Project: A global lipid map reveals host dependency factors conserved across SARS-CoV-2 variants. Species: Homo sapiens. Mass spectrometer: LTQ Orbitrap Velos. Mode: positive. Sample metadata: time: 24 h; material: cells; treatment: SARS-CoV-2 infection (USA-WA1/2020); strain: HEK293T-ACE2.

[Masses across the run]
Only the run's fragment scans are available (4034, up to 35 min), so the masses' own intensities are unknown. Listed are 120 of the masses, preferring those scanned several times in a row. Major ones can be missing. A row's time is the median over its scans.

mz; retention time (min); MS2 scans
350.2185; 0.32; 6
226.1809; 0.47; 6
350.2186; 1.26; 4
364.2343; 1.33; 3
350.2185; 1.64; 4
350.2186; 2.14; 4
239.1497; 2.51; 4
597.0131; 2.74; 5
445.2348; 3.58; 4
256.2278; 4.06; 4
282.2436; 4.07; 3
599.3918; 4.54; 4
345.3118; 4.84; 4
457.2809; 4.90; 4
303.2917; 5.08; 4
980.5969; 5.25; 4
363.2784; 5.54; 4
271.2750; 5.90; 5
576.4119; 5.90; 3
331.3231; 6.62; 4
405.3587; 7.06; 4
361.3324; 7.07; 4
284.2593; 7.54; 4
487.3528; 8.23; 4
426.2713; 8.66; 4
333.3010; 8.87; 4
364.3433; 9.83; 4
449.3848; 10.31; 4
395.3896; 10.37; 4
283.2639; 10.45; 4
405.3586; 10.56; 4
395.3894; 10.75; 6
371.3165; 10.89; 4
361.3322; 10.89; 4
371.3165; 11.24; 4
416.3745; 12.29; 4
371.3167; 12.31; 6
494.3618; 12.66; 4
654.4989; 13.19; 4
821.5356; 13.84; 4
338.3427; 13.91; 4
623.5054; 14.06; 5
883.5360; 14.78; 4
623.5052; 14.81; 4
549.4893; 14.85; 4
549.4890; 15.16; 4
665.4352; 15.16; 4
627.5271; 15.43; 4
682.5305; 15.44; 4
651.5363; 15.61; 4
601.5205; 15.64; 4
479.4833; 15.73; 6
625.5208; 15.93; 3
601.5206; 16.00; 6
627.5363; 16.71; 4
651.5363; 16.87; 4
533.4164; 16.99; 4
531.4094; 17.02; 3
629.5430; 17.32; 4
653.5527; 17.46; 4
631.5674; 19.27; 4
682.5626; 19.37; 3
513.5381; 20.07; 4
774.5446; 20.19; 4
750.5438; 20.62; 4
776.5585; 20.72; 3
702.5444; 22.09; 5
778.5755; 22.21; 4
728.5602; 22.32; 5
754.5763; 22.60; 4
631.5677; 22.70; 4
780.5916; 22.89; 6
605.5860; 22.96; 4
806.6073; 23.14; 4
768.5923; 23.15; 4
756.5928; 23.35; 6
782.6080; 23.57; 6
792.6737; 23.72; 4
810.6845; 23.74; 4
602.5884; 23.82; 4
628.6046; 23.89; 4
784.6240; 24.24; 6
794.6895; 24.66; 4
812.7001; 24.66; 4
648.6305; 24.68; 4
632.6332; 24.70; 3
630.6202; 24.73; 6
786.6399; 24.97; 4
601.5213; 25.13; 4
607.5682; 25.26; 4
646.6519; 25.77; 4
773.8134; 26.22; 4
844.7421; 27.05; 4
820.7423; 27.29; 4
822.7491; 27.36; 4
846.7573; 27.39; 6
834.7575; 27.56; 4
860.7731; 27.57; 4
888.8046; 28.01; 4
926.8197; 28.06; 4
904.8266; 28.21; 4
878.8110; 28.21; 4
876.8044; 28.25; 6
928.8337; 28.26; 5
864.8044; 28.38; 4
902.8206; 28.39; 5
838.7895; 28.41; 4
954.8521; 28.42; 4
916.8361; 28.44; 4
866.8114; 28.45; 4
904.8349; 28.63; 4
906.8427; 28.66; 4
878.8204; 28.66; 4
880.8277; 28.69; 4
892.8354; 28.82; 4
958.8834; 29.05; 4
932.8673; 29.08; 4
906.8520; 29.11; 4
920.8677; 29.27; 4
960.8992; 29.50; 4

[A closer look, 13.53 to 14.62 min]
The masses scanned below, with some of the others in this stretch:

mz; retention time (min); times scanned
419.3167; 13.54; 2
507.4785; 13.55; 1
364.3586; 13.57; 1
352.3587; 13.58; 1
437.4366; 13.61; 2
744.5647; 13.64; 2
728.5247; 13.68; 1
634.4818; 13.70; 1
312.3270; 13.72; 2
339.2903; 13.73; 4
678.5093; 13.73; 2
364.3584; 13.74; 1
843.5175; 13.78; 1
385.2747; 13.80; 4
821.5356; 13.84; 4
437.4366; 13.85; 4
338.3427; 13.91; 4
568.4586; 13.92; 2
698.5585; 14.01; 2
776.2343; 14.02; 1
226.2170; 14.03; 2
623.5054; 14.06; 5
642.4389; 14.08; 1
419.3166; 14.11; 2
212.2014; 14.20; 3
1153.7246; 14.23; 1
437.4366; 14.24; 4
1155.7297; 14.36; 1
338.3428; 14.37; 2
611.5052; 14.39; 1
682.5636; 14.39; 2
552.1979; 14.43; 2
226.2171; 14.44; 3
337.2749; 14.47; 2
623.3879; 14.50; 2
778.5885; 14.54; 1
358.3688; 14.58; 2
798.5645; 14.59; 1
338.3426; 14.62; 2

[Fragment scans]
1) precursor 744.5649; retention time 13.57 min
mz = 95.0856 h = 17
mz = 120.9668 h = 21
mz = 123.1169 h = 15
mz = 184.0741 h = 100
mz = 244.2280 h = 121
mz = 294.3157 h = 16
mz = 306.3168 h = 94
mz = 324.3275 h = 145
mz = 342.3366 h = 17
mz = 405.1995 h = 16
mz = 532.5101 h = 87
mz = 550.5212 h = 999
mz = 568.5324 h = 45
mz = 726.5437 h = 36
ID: C41H78NO10+; most likely C41H77NO10 as [M+H]+. No structure assigned. (p = 0.92).
Possible structures for C41H77NO10 [M+H]+ (probability):
CCCCCCCCCCCCC(O)C(=O)NC(COC1OC(C(=O)O)C(O)C(O)C1O)C(O)CCCCCCCCCC1CC1CCCCCC (0.50)
something else (0.50)
Peaks:
244.2280 C14H30NO2+
306.3168 C21H40N+
324.3275 C21H42NO+
532.5101 C35H66NO2+
550.5212 C35H68NO3+
568.5324 C35H70NO4+

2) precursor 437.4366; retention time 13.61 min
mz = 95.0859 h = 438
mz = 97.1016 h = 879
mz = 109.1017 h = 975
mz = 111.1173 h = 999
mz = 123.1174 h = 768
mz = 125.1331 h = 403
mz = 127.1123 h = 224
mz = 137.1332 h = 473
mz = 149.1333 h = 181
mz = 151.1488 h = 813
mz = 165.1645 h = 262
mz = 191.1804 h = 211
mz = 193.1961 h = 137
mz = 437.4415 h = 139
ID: The ion is C29H57O2+. (p = 0.96).
Peaks:
95.0859 C7H11+
97.1016 C7H13+
109.1017 C8H13+
111.1173 C8H15+
123.1174 C9H15+
125.1331 C9H17+
127.1123 C8H15O+
137.1332 C10H17+
149.1333 C11H17+
151.1488 C11H19+
165.1645 C12H21+
191.1804 C14H23+
193.1961 C14H25+
437.4415 C29H57O2+ (precursor)

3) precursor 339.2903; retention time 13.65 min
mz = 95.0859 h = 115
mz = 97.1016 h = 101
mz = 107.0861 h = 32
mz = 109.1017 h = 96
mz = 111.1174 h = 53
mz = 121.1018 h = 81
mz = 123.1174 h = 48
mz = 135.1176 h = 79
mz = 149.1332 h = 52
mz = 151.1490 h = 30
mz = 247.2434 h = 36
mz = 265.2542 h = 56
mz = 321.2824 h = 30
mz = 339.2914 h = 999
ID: The ion is C21H39O3+. (p = 1.00).
Peaks:
95.0859 C7H11+
97.1016 C7H13+
107.0861 C8H11+
109.1017 C8H13+
111.1174 C8H15+
121.1018 C9H13+
123.1174 C9H15+
135.1176 C10H15+
149.1332 C11H17+
151.1490 C11H19+
247.2434 C18H31+ (C3H8O3 lost)
265.2542 C18H33O+ (C3H6O2 lost)
339.2914 C21H39O3+ (precursor)

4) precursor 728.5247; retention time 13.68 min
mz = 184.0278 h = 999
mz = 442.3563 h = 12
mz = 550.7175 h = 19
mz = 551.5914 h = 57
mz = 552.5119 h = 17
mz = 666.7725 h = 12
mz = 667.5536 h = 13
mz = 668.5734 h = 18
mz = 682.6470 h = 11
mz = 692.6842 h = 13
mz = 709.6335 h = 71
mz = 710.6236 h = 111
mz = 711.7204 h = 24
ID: Ion formula probably C40H75NO8P+. This ion alone may not settle the call.

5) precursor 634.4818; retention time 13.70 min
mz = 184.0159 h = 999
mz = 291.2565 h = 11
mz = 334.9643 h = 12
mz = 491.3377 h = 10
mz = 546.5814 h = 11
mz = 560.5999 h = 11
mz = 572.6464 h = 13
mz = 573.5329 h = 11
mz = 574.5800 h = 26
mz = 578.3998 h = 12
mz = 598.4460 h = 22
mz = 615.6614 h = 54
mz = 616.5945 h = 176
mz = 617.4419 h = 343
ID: Candidate ion formulas, none certain: C34H69NO7P+ 0.30.

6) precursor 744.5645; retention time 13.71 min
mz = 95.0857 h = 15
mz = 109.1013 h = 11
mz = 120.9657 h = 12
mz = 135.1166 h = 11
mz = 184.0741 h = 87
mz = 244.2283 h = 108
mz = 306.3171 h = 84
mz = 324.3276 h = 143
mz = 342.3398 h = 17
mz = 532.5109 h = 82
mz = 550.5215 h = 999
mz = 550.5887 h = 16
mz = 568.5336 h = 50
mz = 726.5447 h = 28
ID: C41H78NO10+; most likely C41H77NO10 as [M+H]+. No structure assigned. (p = 0.93).
Possible structures for C41H77NO10 [M+H]+ (probability):
CCCCCCCCCCCCC(O)C(=O)NC(COC1OC(C(=O)O)C(O)C(O)C1O)C(O)CCCCCCCCCC1CC1CCCCCC (0.50)
something else (0.50)
Peaks:
244.2283 C14H30NO2+
306.3171 C21H40N+
324.3276 C21H42NO+
532.5109 C35H66NO2+
550.5215 C35H68NO3+
568.5336 C35H70NO4+

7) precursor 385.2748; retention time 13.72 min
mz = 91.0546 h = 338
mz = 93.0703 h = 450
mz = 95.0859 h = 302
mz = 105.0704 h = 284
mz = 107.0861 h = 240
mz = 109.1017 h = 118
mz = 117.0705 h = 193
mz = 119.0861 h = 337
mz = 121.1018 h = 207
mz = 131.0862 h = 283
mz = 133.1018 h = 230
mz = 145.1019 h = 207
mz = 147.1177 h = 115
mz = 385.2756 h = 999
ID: The ion is C25H37O3+. (p = 1.00).
Peaks:
91.0546 C7H7+
93.0703 C7H9+
95.0859 C7H11+
105.0704 C8H9+
107.0861 C8H11+
109.1017 C8H13+
117.0705 C9H9+
119.0861 C9H11+
121.1018 C9H13+
131.0862 C10H11+
133.1018 C10H13+
145.1019 C11H13+
147.1177 C11H15+
385.2756 C25H37O3+ (precursor)

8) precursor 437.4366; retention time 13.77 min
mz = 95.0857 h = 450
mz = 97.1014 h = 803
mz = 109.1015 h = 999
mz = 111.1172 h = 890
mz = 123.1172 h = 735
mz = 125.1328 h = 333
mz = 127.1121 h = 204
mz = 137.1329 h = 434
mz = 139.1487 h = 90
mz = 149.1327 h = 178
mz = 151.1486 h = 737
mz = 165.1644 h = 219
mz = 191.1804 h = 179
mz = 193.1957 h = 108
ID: The ion is C29H57O2+. (p = 0.96).
Peaks:
95.0857 C7H11+
97.1014 C7H13+
109.1015 C8H13+
111.1172 C8H15+
123.1172 C9H15+
125.1328 C9H17+
127.1121 C8H15O+
137.1329 C10H17+
139.1487 C10H19+
149.1327 C11H17+
151.1486 C11H19+
165.1644 C12H21+
191.1804 C14H23+
193.1957 C14H25+

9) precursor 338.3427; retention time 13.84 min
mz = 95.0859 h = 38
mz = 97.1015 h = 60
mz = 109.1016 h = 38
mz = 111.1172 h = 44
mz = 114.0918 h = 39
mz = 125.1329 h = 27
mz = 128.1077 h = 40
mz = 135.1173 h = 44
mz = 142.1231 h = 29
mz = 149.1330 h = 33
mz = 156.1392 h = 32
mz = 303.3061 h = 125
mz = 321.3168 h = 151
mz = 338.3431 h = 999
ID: [M+H]+ of FA 22:1 amide, C22H43NO; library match, given at the level the spectrum supports. Double-bond position and branching are not determined.
Peaks:
97.1015 C7H13+
109.1016 C8H13+
111.1172 C8H15+
114.0918 C6H12NO+
125.1329 C9H17+
128.1077 C7H14NO+
135.1173 C10H15+
142.1231 C8H16NO+
149.1330 C11H17+
156.1392 C9H18NO+
303.3061 C22H39+ (H2O + NH3 lost)
321.3168 C22H41O+ (NH3 lost)
338.3431 C22H44NO+ (precursor)

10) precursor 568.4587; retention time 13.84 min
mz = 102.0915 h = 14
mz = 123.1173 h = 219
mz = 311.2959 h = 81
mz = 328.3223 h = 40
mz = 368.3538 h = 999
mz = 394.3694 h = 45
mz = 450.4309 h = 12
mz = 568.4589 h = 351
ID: Ion formula probably C33H62NO6+. (p = 0.85).
Peaks:
123.1173 C9H15+
311.2959 C20H39O2+
368.3538 C23H46NO2+
394.3694 C25H48NO2+
568.4589 C33H62NO6+ (precursor)

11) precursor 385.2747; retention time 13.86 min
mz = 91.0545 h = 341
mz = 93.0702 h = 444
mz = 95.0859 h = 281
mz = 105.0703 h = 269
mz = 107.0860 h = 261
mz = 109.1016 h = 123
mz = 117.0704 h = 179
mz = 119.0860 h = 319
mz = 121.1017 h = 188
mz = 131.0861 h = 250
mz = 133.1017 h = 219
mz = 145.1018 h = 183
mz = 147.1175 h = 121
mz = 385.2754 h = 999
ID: The ion is C25H37O3+. (p = 1.00).
Peaks:
91.0545 C7H7+
93.0702 C7H9+
95.0859 C7H11+
105.0703 C8H9+
107.0860 C8H11+
109.1016 C8H13+
117.0704 C9H9+
119.0860 C9H11+
121.1017 C9H13+
131.0861 C10H11+
133.1017 C10H13+
145.1018 C11H13+
147.1175 C11H15+
385.2754 C25H37O3+ (precursor)

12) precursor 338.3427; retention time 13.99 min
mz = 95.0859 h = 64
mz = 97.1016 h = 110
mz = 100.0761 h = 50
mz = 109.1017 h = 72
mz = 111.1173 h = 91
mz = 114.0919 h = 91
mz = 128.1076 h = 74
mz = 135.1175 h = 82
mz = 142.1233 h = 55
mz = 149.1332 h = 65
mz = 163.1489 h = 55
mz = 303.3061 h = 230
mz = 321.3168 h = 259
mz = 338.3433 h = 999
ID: C22H43NO, seen as [M+H]+: FA 22:1 amide.
Peaks:
95.0859 C7H11+
97.1016 C7H13+
100.0761 C5H10NO+
109.1017 C8H13+
111.1173 C8H15+
114.0919 C6H12NO+
128.1076 C7H14NO+
135.1175 C10H15+
142.1233 C8H16NO+
149.1332 C11H17+
163.1489 C12H19+
303.3061 C22H39+ (H2O + NH3 lost)
321.3168 C22H41O+ (NH3 lost)
338.3433 C22H44NO+ (precursor)

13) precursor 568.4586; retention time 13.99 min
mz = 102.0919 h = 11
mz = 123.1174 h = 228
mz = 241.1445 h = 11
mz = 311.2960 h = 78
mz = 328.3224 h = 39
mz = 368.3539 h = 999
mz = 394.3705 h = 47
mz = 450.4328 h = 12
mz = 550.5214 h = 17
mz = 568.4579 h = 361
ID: Ion formula probably C33H62NO6+. (p = 0.85).
Peaks:
123.1174 C9H15+
311.2960 C20H39O2+
368.3539 C23H46NO2+
394.3705 C25H48NO2+
568.4579 C33H62NO6+ (precursor)

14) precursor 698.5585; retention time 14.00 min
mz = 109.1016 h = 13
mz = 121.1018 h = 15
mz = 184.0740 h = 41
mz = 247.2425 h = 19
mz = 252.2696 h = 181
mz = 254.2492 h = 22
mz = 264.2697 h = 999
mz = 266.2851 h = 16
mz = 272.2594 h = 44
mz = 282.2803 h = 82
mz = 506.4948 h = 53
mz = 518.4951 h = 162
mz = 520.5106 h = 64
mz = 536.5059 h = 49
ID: Lipid: HexCer 18:1;O2/16:1 (C40H75NO8, [M+H]+).
Peaks:
252.2696 C17H34N+
264.2697 C18H34N+
272.2594 C16H34NO2+
282.2803 C18H36NO+
506.4948 C33H64NO2+
518.4951 C34H64NO2+
520.5106 C34H66NO2+
536.5059 C34H66NO3+

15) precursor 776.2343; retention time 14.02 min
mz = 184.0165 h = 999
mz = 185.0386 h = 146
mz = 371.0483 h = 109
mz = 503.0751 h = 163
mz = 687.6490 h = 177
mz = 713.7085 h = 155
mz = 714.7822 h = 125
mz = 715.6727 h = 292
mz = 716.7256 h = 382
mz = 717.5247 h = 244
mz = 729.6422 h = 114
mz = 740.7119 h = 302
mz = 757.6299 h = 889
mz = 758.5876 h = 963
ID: Likely siloxane background ion. This scan alone may not settle the call. (p = 0.93)

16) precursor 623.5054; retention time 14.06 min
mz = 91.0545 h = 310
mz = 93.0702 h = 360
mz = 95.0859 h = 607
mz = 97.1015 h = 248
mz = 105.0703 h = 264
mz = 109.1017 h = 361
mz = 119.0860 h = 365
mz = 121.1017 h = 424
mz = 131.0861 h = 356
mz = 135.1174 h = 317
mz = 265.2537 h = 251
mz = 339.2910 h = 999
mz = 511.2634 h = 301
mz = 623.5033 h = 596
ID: C41H67O4+; most likely C41H68O5 as [M+H-H2O]+. No structure assigned. (p = 0.95). Likely class: Glycerolipids.
Peaks:
91.0545 C7H7+
93.0702 C7H9+
95.0859 C7H11+
97.1015 C7H13+
105.0703 C8H9+
109.1017 C8H13+
119.0860 C9H11+
121.1017 C9H13+
131.0861 C10H11+
135.1174 C10H15+
265.2537 C18H33O+
339.2910 C21H39O3+
623.5033 C41H67O4+ (precursor)

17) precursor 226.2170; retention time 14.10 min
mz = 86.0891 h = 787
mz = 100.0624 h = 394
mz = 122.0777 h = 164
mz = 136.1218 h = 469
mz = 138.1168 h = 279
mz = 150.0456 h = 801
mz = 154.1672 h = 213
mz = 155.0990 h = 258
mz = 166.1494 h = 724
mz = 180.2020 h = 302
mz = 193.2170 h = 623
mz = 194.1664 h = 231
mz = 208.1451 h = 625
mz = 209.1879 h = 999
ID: Ion formula probably C14H28NO+. Some main peaks are unassigned, so the spectrum may be mixed.

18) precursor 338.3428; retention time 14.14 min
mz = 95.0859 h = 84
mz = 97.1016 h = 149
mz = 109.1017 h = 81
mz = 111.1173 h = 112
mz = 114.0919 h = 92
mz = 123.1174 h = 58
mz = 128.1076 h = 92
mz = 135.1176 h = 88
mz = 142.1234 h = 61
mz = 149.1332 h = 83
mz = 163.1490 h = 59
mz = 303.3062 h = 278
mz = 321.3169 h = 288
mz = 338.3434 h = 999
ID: Lipid FA 22:1 amide (C22H43NO, [M+H]+), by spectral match.
Peaks:
97.1016 C7H13+
109.1017 C8H13+
111.1173 C8H15+
114.0919 C6H12NO+
123.1174 C9H15+
128.1076 C7H14NO+
135.1176 C10H15+
142.1234 C8H16NO+
149.1332 C11H17+
163.1490 C12H19+
303.3062 C22H39+ (H2O + NH3 lost)
321.3169 C22H41O+ (NH3 lost)
338.3434 C22H44NO+ (precursor)

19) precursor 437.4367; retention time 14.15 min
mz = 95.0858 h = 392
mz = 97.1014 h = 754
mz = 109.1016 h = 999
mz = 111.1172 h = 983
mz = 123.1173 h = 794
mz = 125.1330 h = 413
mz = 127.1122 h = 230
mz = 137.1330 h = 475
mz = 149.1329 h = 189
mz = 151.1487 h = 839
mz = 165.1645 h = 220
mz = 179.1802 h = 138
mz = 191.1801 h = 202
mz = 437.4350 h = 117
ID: The ion is C29H57O2+. (p = 0.96).
Peaks:
95.0858 C7H11+
97.1014 C7H13+
109.1016 C8H13+
111.1172 C8H15+
123.1173 C9H15+
125.1330 C9H17+
127.1122 C8H15O+
137.1330 C10H17+
149.1329 C11H17+
151.1487 C11H19+
165.1645 C12H21+
179.1802 C13H23+
191.1801 C14H23+
437.4350 C29H57O2+ (precursor)

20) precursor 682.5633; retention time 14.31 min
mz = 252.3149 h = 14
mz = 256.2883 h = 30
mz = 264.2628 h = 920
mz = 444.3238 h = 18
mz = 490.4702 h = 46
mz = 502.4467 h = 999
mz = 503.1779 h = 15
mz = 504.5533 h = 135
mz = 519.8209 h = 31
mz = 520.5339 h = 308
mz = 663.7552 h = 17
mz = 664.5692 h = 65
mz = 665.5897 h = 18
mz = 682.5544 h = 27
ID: The ion is C40H76NO7+. This scan alone may not settle the call.

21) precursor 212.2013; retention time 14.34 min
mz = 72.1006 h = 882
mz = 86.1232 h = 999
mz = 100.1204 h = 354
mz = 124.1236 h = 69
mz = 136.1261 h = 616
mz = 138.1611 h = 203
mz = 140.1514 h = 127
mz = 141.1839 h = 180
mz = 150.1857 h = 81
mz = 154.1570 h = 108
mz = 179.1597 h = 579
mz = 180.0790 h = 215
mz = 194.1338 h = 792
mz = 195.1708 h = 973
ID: Ion formula probably C13H26NO+. Some main peaks are unassigned, so the spectrum may be mixed.

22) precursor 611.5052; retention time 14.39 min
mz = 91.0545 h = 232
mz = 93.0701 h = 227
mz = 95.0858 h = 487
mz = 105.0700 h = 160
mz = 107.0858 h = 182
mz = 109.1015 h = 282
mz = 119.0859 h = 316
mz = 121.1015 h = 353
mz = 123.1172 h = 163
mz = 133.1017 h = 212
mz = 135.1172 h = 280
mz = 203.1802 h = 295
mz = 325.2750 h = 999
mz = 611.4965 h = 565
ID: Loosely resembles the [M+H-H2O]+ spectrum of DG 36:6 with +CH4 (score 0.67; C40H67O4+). Candidate ion formulas, none certain: C40H67O4+ 0.85. The first would be C40H66O4 as [M+H]+. Under C40H67O4+: assigned product ions: 325.2750 C20H37O3+, 203.1802 C15H23+, 135.1172 C10H15+, 133.1017 C10H13+, 123.1172 C9H15+, 121.1015 C9H13+, 119.0859 C9H11+, 109.1015 C8H13+, 107.0858 C8H11+, 105.0700 C8H9+, 95.0858 C7H11+, 93.0701 C7H9+, 91.0545 C7H7+.

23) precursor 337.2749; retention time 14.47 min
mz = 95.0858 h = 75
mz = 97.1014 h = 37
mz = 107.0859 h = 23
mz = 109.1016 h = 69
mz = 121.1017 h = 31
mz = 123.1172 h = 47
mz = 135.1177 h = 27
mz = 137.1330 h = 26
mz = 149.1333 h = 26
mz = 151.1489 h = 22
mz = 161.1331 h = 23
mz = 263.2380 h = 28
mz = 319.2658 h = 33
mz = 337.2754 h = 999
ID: Tentatively the lipid MG 18:2 (C21H38O4, [M+H-H2O]+). (p = 0.64).
Peaks:
95.0858 C7H11+
97.1014 C7H13+
107.0859 C8H11+
109.1016 C8H13+
121.1017 C9H13+
123.1172 C9H15+
135.1177 C10H15+
137.1330 C10H17+
149.1333 C11H17+
151.1489 C11H19+
161.1331 C12H17+
263.2380 C18H31O+ (C3H6O2 lost)
319.2658 C21H35O2+ (H2O lost)
337.2754 C21H37O3+ (precursor)

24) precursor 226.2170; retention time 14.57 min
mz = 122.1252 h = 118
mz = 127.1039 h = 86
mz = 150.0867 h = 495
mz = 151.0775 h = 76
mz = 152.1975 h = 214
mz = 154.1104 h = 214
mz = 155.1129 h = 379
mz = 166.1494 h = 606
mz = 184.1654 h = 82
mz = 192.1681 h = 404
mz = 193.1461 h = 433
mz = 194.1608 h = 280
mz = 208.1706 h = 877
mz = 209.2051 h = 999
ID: Ion formula probably C14H28NO+. This scan alone may not settle the call. Some main peaks are unassigned, so the spectrum may be mixed.

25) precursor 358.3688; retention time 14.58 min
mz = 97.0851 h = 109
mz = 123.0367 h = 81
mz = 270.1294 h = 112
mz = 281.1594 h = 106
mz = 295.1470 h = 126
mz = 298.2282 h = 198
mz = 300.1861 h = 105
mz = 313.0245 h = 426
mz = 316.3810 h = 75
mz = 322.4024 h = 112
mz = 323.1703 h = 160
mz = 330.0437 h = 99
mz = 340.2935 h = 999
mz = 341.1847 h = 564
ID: Ion formula probably C22H48NO2+. Some main peaks are unassigned, so the spectrum may be mixed.

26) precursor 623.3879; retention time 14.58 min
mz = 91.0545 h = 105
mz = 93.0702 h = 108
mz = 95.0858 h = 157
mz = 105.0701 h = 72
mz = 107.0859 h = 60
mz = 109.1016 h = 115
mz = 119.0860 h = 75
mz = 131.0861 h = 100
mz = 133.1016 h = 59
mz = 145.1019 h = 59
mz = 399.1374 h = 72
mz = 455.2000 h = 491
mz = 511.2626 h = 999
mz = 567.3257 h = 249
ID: Candidate ion formulas, none certain: C38H56O5P+ 0.20. Precursor loses C4H8 to 567.3257. Fragments with one fitting formula: 145.1019 C11H13+, 133.1016 C10H13+, 131.0861 C10H11+, 119.0860 C9H11+, 109.1016 C8H13+, 107.0859 C8H11+, 105.0701 C8H9+, 95.0858 C7H11+, 93.0702 C7H9+, 91.0545 C7H7+.

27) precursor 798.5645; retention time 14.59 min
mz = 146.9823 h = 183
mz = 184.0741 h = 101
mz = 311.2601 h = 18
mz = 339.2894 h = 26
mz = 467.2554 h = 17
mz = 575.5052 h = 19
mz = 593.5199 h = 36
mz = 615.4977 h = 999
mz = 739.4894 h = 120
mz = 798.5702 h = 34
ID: C42H82NNaO9P+; most likely C42H82NO9P as [M+Na]+. No structure assigned. (p = 0.76).
Peaks:
146.9823 C2H5NaO4P+
615.4977 C37H68NaO5+
739.4894 C39H73NaO9P+ (C3H9N lost)
798.5702 C42H82NNaO9P+ (precursor)

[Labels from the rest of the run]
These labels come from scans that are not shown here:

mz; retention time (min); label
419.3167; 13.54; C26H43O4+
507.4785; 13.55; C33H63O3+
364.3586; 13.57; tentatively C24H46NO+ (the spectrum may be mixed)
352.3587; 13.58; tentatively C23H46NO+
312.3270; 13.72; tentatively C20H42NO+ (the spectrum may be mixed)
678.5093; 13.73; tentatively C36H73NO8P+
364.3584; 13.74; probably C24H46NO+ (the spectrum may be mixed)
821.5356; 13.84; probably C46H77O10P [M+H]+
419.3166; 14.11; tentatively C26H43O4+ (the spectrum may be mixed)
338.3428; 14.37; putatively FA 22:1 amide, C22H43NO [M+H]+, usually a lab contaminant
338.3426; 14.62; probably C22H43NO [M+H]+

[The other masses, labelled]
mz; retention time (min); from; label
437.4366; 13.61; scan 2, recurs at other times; C29H57O2+ (perhaps background, or a peak's tail)
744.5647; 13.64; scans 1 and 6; probably C41H77NO10 [M+H]+
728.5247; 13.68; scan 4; tentatively C40H75NO8P+
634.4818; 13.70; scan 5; unlabelled
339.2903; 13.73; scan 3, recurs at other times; C21H39O3+ (perhaps background, or a peak's tail)
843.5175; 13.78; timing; probably [M+Na]+ of the molecule that gives 821.5356 (C46H77O10P)
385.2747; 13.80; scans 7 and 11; C25H37O3+
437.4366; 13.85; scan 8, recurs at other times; C29H57O2+ (perhaps background, or a peak's tail)
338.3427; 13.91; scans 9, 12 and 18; putatively FA 22:1 amide, C22H43NO [M+H]+, usually a lab contaminant
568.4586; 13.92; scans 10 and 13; tentatively C33H62NO6+
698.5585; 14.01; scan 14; HexCer 18:1;O2/16:1, C40H75NO8 [M+H]+
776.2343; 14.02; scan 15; probably a siloxane background ion
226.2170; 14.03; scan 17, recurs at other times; tentatively C14H28NO+ (the spectrum may be mixed) (perhaps background, or a peak's tail)
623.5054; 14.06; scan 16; probably C41H68O5 [M+H-H2O]+
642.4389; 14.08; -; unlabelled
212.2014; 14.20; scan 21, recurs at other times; tentatively C13H26NO+ (the spectrum may be mixed) (perhaps background, or a peak's tail)
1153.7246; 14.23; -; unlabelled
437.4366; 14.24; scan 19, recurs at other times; C29H57O2+ (perhaps background, or a peak's tail)
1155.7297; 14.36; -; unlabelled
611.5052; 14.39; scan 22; unlabelled
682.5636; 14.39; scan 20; probably C40H76NO7+
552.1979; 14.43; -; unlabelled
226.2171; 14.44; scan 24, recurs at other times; tentatively C14H28NO+ (the spectrum may be mixed) (perhaps background, or a peak's tail)
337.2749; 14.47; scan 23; tentatively MG 18:2, C21H38O4 [M+H-H2O]+
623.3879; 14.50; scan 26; unlabelled
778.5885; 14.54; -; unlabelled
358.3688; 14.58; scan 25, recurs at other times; tentatively C22H48NO2+ (the spectrum may be mixed) (perhaps background, or a peak's tail)
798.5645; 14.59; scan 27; probably C42H82NO9P [M+Na]+

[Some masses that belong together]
- At 13.84 min, 2 masses probably come from one molecule, C46H77O10P: 821.5356 [M+H]+ and 843.5175 [M+Na]+.